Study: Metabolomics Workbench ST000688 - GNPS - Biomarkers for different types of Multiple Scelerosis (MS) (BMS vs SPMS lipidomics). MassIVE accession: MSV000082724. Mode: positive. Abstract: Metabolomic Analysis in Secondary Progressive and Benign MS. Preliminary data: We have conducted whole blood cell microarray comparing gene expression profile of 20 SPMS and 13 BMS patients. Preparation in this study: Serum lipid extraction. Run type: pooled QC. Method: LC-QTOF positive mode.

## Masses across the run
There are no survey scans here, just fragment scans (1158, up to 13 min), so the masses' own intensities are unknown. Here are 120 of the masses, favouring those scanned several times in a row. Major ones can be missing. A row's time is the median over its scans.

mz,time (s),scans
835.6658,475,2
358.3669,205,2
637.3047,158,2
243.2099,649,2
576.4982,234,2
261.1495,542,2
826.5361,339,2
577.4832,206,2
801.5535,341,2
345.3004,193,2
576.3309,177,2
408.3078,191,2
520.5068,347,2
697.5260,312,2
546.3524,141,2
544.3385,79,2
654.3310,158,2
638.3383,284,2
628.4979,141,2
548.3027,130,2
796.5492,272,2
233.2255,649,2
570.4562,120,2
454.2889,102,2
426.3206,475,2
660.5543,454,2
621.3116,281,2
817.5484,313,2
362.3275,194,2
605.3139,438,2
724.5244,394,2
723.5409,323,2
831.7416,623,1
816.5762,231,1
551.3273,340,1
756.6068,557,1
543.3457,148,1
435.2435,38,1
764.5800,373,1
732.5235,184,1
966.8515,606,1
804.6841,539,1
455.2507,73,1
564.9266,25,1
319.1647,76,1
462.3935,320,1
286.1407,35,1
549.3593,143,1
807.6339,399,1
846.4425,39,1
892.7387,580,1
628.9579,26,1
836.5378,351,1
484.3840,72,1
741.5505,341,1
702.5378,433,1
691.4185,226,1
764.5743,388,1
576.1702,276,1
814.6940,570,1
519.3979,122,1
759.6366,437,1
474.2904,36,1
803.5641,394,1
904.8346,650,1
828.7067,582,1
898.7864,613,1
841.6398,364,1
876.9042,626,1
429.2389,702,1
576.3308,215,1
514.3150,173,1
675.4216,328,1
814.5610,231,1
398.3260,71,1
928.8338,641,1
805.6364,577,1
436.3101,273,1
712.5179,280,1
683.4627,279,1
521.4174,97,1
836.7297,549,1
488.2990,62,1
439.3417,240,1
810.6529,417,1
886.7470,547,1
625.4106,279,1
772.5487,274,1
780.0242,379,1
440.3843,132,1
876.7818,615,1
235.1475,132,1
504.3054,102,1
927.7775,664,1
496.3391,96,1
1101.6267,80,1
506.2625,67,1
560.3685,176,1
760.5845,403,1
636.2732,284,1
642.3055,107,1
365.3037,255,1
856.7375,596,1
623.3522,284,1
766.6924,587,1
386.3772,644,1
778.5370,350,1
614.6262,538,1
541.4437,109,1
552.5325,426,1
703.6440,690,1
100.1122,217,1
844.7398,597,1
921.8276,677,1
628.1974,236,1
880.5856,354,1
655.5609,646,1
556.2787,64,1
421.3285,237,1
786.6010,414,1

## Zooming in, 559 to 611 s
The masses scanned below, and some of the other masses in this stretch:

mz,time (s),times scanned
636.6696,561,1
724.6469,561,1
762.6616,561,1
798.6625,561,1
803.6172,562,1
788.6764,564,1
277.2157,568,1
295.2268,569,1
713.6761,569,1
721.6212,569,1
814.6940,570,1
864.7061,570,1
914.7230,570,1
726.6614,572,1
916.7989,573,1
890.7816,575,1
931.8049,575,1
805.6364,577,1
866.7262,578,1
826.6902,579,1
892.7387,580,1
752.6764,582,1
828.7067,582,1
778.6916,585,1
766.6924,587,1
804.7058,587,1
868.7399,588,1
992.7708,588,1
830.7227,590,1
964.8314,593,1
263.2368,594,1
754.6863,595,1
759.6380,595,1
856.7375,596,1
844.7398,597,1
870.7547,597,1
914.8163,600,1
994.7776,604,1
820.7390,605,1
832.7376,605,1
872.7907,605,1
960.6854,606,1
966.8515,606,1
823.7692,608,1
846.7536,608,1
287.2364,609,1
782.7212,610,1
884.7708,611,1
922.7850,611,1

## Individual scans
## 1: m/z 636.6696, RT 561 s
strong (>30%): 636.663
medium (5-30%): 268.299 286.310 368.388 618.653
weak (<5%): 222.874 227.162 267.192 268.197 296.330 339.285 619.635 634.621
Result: [M+H]+ of C42H85NO2; a weak lead is N-[(2S,3R)-3-hydroxyoctadecan-2-yl]tetracosanamide, CCCCCCCCCCCCCCCCCCCCCCCC(=O)NC(C)C(O)CCCCCCCCCCCCCCC or something close to it. Confidence 0.53.
Peak formulas, by exact mass: 268.299: C18H38N+; 286.310: C18H40NO+; 368.388: C24H50NO+; 618.653: C42H84NO+ (H2O lost); 619.635: C42H83O2+ (NH3 lost); 636.663: precursor

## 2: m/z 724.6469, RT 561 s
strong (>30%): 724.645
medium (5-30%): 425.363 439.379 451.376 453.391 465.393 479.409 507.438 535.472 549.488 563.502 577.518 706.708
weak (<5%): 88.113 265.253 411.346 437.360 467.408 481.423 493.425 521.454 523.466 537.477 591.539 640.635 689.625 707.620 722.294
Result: triacylglycerol; TG 41:1; C44H82O6; [M+NH4]+.
Peak formulas, by exact mass: 265.253: C18H33O+; 411.346: C25H47O4+; 425.363: C26H49O4+; 437.360: C27H49O4+; 439.379: C27H51O4+; 451.376: C28H51O4+; 453.391: C28H53O4+; 465.393: C29H53O4+; 467.408: C29H55O4+; 479.409: C30H55O4+; 481.423: C30H57O4+; 493.425: C31H57O4+; 507.438: C32H59O4+; 521.454: C33H61O4+; 535.472: C34H63O4+; 549.488: C35H65O4+; 563.502: C36H67O4+; 577.518: C37H69O4+; 591.539: C41H69NO+•; 707.620: C44H83O6+ (NH3 lost); 724.645: precursor

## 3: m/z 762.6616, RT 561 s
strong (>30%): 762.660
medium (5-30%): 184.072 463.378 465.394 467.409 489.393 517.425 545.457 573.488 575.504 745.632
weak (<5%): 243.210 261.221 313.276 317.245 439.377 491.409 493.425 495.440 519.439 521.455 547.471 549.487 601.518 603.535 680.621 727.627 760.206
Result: The ion is C47H88NO6+. Confidence 1.00. Class: Glycerolipids.
Peak formulas, by exact mass: 243.210: C18H27+; 261.221: C18H29O+; 439.377: C27H51O4+; 463.378: C29H51O4+; 465.394: C29H53O4+; 467.409: C29H55O4+; 489.393: C31H53O4+; 491.409: C31H55O4+; 493.425: C31H57O4+; 517.425: C33H57O4+; 519.439: C33H59O4+; 521.455: C33H61O4+; 545.457: C35H61O4+; 547.471: C35H63O4+; 549.487: C35H65O4+; 573.488: C37H65O4+; 575.504: C37H67O4+; 601.518: C39H69O4+; 603.535: C39H71O4+; 680.621: C42H82NO5+ (C5H6O lost); 727.627: C47H83O5+ (H2O + NH3 lost); 745.632: C47H85O6+ (NH3 lost); 762.660: precursor

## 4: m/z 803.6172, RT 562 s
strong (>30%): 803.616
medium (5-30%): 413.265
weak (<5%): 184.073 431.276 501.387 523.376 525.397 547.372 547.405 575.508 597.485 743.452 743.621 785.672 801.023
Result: Tentative composition C50H84NaO6+.
Peak formulas, by exact mass: 501.387: C30H54NaO4+; 547.372: C34H52NaO4+; 743.621: C47H83O6+ (C3HNa lost); 803.616: precursor

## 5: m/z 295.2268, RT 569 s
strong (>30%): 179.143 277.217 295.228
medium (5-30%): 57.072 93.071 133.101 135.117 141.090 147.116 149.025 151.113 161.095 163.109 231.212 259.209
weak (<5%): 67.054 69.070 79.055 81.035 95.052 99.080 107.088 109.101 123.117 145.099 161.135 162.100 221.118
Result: C18H31O3+; most likely C18H30O3 as [M+H]+. No structure assigned. Confidence 0.90.
Peak formulas, by exact mass: 93.071: C7H9+; 99.080: C6H11O+; 133.101: C10H13+; 135.117: C10H15+; 141.090: C8H13O2+; 147.116: C11H15+; 151.113: C10H15O+; 161.095: C11H13O+; 179.143: C12H19O+; 277.217: C18H29O2+ (H2O lost); 295.228: precursor

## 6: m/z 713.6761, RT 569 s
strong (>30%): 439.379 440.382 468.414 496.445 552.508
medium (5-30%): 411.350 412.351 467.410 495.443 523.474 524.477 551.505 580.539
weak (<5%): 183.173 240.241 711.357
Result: Formula candidates: C43H89N2O5+, score 0.22.

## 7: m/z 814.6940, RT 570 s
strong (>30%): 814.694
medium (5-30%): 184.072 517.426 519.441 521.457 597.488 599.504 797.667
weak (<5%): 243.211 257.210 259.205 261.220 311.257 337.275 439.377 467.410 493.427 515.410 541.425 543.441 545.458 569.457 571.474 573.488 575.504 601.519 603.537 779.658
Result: Formula only (level 4): ion C51H92NO6+; adduct uncertain.
Peak formulas, by exact mass: 243.211: C18H27+; 257.210: C15H29O3+; 259.205: C18H27O+; 261.220: C18H29O+; 311.257: C19H35O3+; 439.377: C27H51O4+; 467.410: C29H55O4+; 515.410: C33H55O4+; 517.426: C33H57O4+; 519.441: C33H59O4+; 521.457: C33H61O4+; 541.425: C35H57O4+; 543.441: C35H59O4+; 545.458: C35H61O4+; 569.457: C37H61O4+; 571.474: C37H63O4+; 573.488: C37H65O4+; 575.504: C37H67O4+; 597.488: C39H65O4+; 599.504: C39H67O4+; 601.519: C39H69O4+; 603.537: C39H71O4+; 779.658: C51H87O5+ (H2O + NH3 lost); 797.667: C51H89O6+ (NH3 lost); 814.694: precursor

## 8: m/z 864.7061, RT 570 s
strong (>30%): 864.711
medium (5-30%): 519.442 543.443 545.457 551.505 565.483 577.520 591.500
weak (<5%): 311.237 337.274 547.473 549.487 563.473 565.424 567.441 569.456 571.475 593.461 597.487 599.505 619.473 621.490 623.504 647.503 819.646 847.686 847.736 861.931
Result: The ion is C55H94NO6+. Confidence 0.99. Class: Glycerolipids.
Peak formulas, by exact mass: 311.237: C22H31O+; 337.274: C21H37O3+; 545.457: C35H61O4+; 549.487: C35H65O4+; 565.483: C35H65O5+; 567.441: C37H59O4+; 569.456: C37H61O4+; 597.487: C39H65O4+; 619.473: C41H63O4+; 621.490: C41H65O4+; 623.504: C41H67O4+; 647.503: C43H67O4+; 819.646: C53H87O6+ (C2H7N lost); 847.686: C55H91O6+ (NH3 lost); 864.711: precursor

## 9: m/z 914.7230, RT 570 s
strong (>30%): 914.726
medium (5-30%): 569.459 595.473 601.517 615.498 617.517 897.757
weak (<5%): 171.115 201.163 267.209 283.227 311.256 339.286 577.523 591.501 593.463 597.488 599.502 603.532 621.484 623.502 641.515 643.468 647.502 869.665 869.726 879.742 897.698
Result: Tentative composition C59H96NO6+. Confidence 0.89.
Peak formulas, by exact mass: 171.115: C13H15+; 201.163: C15H21+; 267.209: C20H27+; 283.227: C17H31O3+; 311.256: C19H35O3+; 339.286: C21H39O3+; 577.523: C40H67NO+•; 593.463: C35H63NO6+•; 595.473: C39H63O4+; 597.488: C39H65O4+; 599.502: C39H67O4+; 601.517: C39H69O4+; 603.532: C39H71O4+; 615.498: C39H67O5+; 621.484: C41H65O4+; 623.502: C41H67O4+; 641.515: C41H69O5+; 643.468: C43H63O4+; 647.502: C43H67O4+; 869.665: C57H89O6+ (C2H7N lost); 869.726: C58H95NO4+•; 897.698: C59H93O6+ (NH3 lost); 914.726: precursor

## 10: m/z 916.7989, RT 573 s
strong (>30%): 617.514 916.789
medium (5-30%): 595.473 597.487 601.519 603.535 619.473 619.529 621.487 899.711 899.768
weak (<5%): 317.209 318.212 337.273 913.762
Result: C57H106NO7+; most likely C57H102O7 as [M+NH4]+. No structure assigned. Confidence 0.95. Class: Glycerolipids.
Peak formulas, by exact mass: 317.209: C20H29O3+; 601.519: C39H69O4+; 603.535: C39H71O4+; 617.514: C39H69O5+; 619.529: C39H71O5+; 899.768: C57H103O7+ (NH3 lost); 916.789: precursor

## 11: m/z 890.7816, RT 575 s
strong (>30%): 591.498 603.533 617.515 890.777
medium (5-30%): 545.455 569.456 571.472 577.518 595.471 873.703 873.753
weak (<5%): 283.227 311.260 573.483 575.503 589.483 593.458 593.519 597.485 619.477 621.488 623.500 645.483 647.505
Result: C55H104NO7+; most likely C55H100O7 as [M+NH4]+. No structure assigned. Confidence 0.96. Class: Glycerolipids.
Peak formulas, by exact mass: 545.455: C35H61O4+; 577.518: C37H69O4+; 589.483: C37H65O5+; 591.498: C37H67O5+; 603.533: C39H71O4+; 617.515: C39H69O5+; 873.753: C55H101O7+ (NH3 lost); 890.777: precursor

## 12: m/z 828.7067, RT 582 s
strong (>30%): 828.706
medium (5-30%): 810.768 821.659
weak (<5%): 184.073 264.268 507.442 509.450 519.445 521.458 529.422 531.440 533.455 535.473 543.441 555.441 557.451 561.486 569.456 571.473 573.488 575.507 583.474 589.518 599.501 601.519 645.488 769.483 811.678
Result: Lipid: TG 49:5 (C52H90O6, [M+NH4]+).
Peak formulas, by exact mass: 264.268: C18H34N+; 507.442: C32H59O4+; 529.422: C34H57O4+; 531.440: C34H59O4+; 533.455: C34H61O4+; 535.473: C34H63O4+; 543.441: C35H59O4+; 555.441: C36H59O4+; 557.451: C36H61O4+; 561.486: C36H65O4+; 569.456: C37H61O4+; 571.473: C37H63O4+; 573.488: C37H65O4+; 575.507: C37H67O4+; 583.474: C38H63O4+; 589.518: C38H69O4+; 599.501: C39H67O4+; 601.519: C39H69O4+; 811.678: C52H91O6+ (NH3 lost); 828.706: precursor

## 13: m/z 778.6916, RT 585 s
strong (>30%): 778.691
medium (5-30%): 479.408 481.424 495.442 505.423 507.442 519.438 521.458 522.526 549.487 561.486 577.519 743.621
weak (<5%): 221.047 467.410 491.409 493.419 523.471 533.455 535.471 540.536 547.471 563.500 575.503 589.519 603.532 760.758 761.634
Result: The ion is C48H92NO6+. Confidence 1.00. Class: Glycerolipids.
Peak formulas, by exact mass: 467.410: C29H55O4+; 479.408: C30H55O4+; 481.424: C30H57O4+; 491.409: C31H55O4+; 495.442: C31H59O4+; 505.423: C32H57O4+; 507.442: C32H59O4+; 519.438: C33H59O4+; 521.458: C33H61O4+; 522.526: C34H68NO2+; 523.471: C33H63O4+; 533.455: C34H61O4+; 535.471: C34H63O4+; 540.536: C34H70NO3+; 547.471: C35H63O4+; 549.487: C35H65O4+; 561.486: C36H65O4+; 563.500: C36H67O4+; 575.503: C37H67O4+; 577.519: C37H69O4+; 589.519: C38H69O4+; 603.532: C39H71O4+; 778.691: precursor

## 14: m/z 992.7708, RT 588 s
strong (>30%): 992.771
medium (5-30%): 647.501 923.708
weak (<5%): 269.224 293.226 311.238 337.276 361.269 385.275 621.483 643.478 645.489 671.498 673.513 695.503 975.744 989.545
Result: [M+NH4]+ of TG 62:14, C65H98O6 (rule-based lipid annotation).
Peak formulas, by exact mass: 385.275: C25H37O3+; 647.501: C43H67O4+; 671.498: C45H67O4+; 695.503: C47H67O4+; 923.708: C61H95O6+ (C4H7N lost); 975.744: C65H99O6+ (NH3 lost); 992.771: precursor

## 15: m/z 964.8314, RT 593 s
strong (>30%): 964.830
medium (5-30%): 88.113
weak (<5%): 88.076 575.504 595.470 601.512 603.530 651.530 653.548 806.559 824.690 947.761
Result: The ion is C62H110NO6+. Confidence 0.90. Class: Glycerolipids.
Peak formulas, by exact mass: 575.504: C37H67O4+; 595.470: C39H63O4+; 603.530: C39H71O4+; 651.530: C43H71O4+; 653.548: C43H73O4+; 964.830: precursor

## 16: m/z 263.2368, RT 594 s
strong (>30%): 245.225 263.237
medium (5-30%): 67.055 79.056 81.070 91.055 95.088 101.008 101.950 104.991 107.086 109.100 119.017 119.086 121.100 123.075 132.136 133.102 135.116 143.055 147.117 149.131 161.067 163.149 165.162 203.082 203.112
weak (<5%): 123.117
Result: The ion is C18H31O+. Confidence 1.00.
Peak formulas, by exact mass: 67.055: C5H7+; 81.070: C6H9+; 91.055: C7H7+; 107.086: C8H11+; 109.100: C8H13+; 119.086: C9H11+; 121.100: C9H13+; 123.117: C9H15+; 133.102: C10H13+; 135.116: C10H15+; 147.117: C11H15+; 149.131: C11H17+; 163.149: C12H19+; 165.162: C12H21+ (C6H10O lost); 245.225: C18H29+ (H2O lost); 263.237: precursor

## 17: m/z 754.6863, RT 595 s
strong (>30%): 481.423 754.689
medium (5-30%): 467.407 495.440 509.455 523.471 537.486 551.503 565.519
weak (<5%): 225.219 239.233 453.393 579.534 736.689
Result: Tentative composition C46H92NO6+.
Peak formulas, by exact mass: 453.393: C28H53O4+; 467.407: C29H55O4+; 481.423: C30H57O4+; 495.440: C31H59O4+; 509.455: C32H61O4+; 523.471: C33H63O4+; 537.486: C34H65O4+; 551.503: C35H67O4+; 565.519: C36H69O4+; 754.689: precursor

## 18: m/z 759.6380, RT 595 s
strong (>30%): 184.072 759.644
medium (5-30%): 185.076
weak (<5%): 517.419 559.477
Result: Probably SM 38:1;O2, C43H87N2O6P, as [M+H]+. A better scan would help confirm this. Confidence 0.87.
Peak formulas, by exact mass: 184.072: C5H15NO4P+; 759.644: precursor

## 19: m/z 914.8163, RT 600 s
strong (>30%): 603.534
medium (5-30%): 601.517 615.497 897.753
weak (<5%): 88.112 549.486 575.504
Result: C58H108NO6+; most likely C58H104O6 as [M+NH4]+. No structure assigned. Confidence 0.98. Class: Glycerolipids.
Peak formulas, by exact mass: 601.517: C39H69O4+; 603.534: C39H71O4+; 615.497: C39H67O5+

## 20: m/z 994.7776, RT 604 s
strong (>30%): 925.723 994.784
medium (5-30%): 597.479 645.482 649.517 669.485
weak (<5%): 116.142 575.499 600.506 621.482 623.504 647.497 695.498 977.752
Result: C65H104NO6+; most likely C65H100O6 as [M+NH4]+. No structure assigned. Confidence 0.81. Class: Glycerolipids. A better scan would help confirm this.
Peak formulas, by exact mass: 623.504: C41H67O4+; 645.482: C43H65O4+; 647.497: C43H67O4+; 649.517: C43H69O4+; 669.485: C45H65O4+; 925.723: C61H97O6+ (C4H7N lost); 994.784: precursor

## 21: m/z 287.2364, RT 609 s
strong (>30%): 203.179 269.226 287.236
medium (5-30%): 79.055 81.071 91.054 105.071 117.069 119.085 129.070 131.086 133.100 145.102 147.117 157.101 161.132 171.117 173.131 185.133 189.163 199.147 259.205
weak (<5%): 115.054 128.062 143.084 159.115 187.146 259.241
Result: The ion is C20H31O+. May be an in-source fragment. Confidence 1.00.
Peak formulas, by exact mass: 79.055: C6H7+; 91.054: C7H7+; 115.054: C9H7+; 117.069: C9H9+; 119.085: C9H11+; 129.070: C10H9+; 131.086: C10H11+; 133.100: C10H13+; 143.084: C11H11+; 147.117: C11H15+; 157.101: C12H13+; 161.132: C12H17+; 171.117: C13H15+; 173.131: C13H17+; 185.133: C14H17+; 189.163: C14H21+ (C6H10O lost); 199.147: C15H19+ (C5H12O lost); 203.179: C15H23+ (C5H8O lost); 259.205: C18H27O+ (C2H4 lost); 259.241: C19H31+ (CO lost); 269.226: C20H29+ (H2O lost); 287.236: precursor

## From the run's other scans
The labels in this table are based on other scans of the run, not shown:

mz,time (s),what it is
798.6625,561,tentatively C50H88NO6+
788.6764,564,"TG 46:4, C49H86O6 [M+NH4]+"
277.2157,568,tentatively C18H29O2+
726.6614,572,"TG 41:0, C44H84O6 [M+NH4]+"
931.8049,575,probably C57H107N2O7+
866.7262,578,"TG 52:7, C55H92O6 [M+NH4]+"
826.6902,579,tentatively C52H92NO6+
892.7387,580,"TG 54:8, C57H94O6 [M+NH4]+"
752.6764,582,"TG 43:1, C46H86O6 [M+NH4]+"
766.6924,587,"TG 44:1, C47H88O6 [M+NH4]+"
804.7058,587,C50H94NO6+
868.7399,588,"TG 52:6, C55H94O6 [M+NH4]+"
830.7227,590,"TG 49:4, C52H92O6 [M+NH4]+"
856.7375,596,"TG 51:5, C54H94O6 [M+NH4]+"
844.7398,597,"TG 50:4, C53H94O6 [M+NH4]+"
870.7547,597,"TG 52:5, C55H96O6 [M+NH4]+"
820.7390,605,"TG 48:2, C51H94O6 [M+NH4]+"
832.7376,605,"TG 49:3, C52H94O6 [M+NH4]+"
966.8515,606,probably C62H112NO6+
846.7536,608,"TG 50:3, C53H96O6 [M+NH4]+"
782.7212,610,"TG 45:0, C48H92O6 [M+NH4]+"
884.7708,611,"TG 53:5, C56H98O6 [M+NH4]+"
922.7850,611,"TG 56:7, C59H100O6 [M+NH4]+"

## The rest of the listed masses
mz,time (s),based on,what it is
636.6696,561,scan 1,"tentatively N-[(2S,3R)-3-hydroxyoctadecan-2-yl]tetracosanamide or an isomer, C42H85NO2 [M+H]+"
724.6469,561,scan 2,"TG 41:1, C44H82O6 [M+NH4]+"
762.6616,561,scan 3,C47H88NO6+
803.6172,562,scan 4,tentatively C50H84NaO6+
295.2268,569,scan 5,probably C18H30O3 [M+H]+
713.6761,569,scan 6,unknown
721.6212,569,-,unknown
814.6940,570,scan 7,C51H92NO6+
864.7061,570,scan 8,C55H94NO6+
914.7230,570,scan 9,tentatively C59H96NO6+
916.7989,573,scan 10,probably C57H102O7 [M+NH4]+
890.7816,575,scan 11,probably C55H100O7 [M+NH4]+
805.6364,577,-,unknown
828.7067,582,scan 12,"TG 49:5, C52H90O6 [M+NH4]+"
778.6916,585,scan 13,C48H92NO6+
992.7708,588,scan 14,"TG 62:14, C65H98O6 [M+NH4]+"
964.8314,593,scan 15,C62H110NO6+
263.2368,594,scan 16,C18H31O+
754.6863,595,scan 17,tentatively C46H92NO6+
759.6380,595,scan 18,"likely SM 38:1;O2, C43H87N2O6P [M+H]+"
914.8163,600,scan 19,probably C58H104O6 [M+NH4]+
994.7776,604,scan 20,probably C65H100O6 [M+NH4]+
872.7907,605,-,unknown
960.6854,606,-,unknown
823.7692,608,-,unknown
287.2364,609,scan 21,C20H31O+